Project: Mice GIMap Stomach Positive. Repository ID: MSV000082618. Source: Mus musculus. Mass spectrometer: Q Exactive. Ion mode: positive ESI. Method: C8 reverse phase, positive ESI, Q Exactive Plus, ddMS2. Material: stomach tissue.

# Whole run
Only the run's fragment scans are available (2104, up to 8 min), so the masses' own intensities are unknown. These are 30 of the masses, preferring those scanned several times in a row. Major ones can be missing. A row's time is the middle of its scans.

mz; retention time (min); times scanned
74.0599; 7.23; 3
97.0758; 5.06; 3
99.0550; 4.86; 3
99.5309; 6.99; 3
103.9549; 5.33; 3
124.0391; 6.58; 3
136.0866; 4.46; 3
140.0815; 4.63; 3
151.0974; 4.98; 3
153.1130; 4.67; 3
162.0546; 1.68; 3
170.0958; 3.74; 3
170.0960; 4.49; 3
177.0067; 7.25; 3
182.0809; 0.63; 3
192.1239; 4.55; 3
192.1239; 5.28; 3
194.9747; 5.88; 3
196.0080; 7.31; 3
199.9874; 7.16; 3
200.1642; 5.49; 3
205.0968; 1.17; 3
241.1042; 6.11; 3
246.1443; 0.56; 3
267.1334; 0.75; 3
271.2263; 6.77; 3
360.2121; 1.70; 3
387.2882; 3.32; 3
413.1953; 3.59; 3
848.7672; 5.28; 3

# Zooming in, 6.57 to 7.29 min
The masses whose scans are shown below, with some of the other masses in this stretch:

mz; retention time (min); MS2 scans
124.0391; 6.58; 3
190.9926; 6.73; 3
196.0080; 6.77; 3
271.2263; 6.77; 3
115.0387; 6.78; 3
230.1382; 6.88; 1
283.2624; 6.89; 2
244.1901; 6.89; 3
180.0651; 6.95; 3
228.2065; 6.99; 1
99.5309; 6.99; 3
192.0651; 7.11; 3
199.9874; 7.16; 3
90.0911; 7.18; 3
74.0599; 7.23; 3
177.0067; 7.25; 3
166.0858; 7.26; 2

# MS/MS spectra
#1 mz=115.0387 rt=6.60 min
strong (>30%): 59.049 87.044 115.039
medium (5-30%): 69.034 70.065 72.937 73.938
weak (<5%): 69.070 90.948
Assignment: Composition C5H7O3+; not identified further. (p = 1.00).
Assigned peaks: 59.049 = C3H7O+ (loss of C2O2) | 69.034 = C4H5O+ (loss of CH2O2) | 87.044 = C4H7O2+ (loss of CO) | 115.039 = C5H7O3+ (precursor)

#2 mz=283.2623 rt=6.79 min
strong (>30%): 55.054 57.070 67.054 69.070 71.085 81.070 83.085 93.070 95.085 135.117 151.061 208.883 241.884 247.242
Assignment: Composition C18H35O2+; not identified further. (p = 1.00). Likely class: Fatty Acyls.
Assigned peaks: 55.054 = C4H7+ | 57.070 = C4H9+ | 67.054 = C5H7+ | 69.070 = C5H9+ | 71.085 = C5H11+ | 81.070 = C6H9+ | 83.085 = C6H11+ | 93.070 = C7H9+ | 95.085 = C7H11+ | 135.117 = C10H15+ | 247.242 = C18H31+ (loss of 2 H2O)

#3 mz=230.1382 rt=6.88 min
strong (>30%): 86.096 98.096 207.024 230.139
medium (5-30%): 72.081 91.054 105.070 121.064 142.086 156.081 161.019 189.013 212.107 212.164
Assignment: Ion C11H20NO4+, likely [M+H]+ of C11H19NO4; structure open. (p = 0.70).
Assigned peaks: 72.081 = C4H10N+ | 86.096 = C5H12N+ | 91.054 = C7H7+ | 98.096 = C6H12N+ | 105.070 = C8H9+ | 121.064 = C8H9O+ | 142.086 = C7H12NO2+ (loss of C4H8O2) | 230.139 = C11H20NO4+ (precursor)

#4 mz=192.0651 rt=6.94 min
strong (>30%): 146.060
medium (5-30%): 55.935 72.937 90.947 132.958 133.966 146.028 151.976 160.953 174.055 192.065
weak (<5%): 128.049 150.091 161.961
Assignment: [M+H]+ of C10H9NO3; a weak lead is 5-hydroxyindole-3-acetic acid, O=C(O)Cc1c[nH]c2ccc(O)cc12 or something close to it. (p = 0.69).
Chance of each structure for C10H9NO3 [M+H]+: 5-hydroxyindole-3-acetic acid, O=C(O)Cc1c[nH]c2ccc(O)cc12 0.18 | (2-oxo-2,3-dihydro-1H-indol-3-yl)acetic acid, O=C(O)CC1C(O)=Nc2ccccc21 0.07 | not listed 0.75
Assigned peaks: 146.060 = C9H8NO+ (loss of CH2O2) | 174.055 = C10H8NO2+ (loss of H2O) | 192.065 = C10H10NO3+ (precursor)

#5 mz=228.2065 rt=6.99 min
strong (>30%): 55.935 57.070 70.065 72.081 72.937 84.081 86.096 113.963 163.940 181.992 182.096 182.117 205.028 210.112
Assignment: Low-mass fragments fit 86.096 C5H12N+, 84.081 C5H10N+, 72.081 C4H10N+, 70.065 C4H8N+, 57.070 C4H9+. No formula scored well. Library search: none.

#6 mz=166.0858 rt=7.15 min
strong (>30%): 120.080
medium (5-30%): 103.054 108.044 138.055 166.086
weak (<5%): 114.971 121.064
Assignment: Ion C9H12NO2+, likely [M+H]+ of C9H11NO2; structure open. (p = 0.99).
Chance of each structure for C9H11NO2 [M+H]+: Phenylalanine, NC(Cc1ccccc1)C(=O)O 0.33 | not listed 0.67
Assigned peaks: 103.054 = C8H7+ (loss of CH5NO2) | 108.044 = C6H6NO+ (loss of C3H6O) | 120.080 = C8H10N+ (loss of CH2O2) | 121.064 = C8H9O+ (loss of CH3NO) | 138.055 = C7H8NO2+ (loss of C2H4) | 166.086 = C9H12NO2+ (precursor)

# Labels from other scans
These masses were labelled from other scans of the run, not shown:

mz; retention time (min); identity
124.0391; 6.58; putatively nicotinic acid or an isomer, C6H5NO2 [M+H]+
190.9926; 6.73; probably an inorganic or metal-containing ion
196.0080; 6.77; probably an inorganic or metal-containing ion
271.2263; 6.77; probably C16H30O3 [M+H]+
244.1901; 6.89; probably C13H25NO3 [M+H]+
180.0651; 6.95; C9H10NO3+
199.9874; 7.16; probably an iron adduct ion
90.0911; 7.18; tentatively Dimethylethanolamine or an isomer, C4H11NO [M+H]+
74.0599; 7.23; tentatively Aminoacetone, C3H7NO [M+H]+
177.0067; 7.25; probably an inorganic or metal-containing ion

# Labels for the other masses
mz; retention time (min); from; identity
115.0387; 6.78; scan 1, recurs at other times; C5H7O3+ (perhaps background, or a peak's tail)
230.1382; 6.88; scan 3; probably C11H19NO4 [M+H]+
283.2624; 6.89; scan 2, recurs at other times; C18H35O2+ (perhaps background, or a peak's tail)
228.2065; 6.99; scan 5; unassigned
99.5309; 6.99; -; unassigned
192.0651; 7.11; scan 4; tentatively 5-hydroxyindole-3-acetic acid or an isomer, C10H9NO3 [M+H]+
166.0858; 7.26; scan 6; probably C9H11NO2 [M+H]+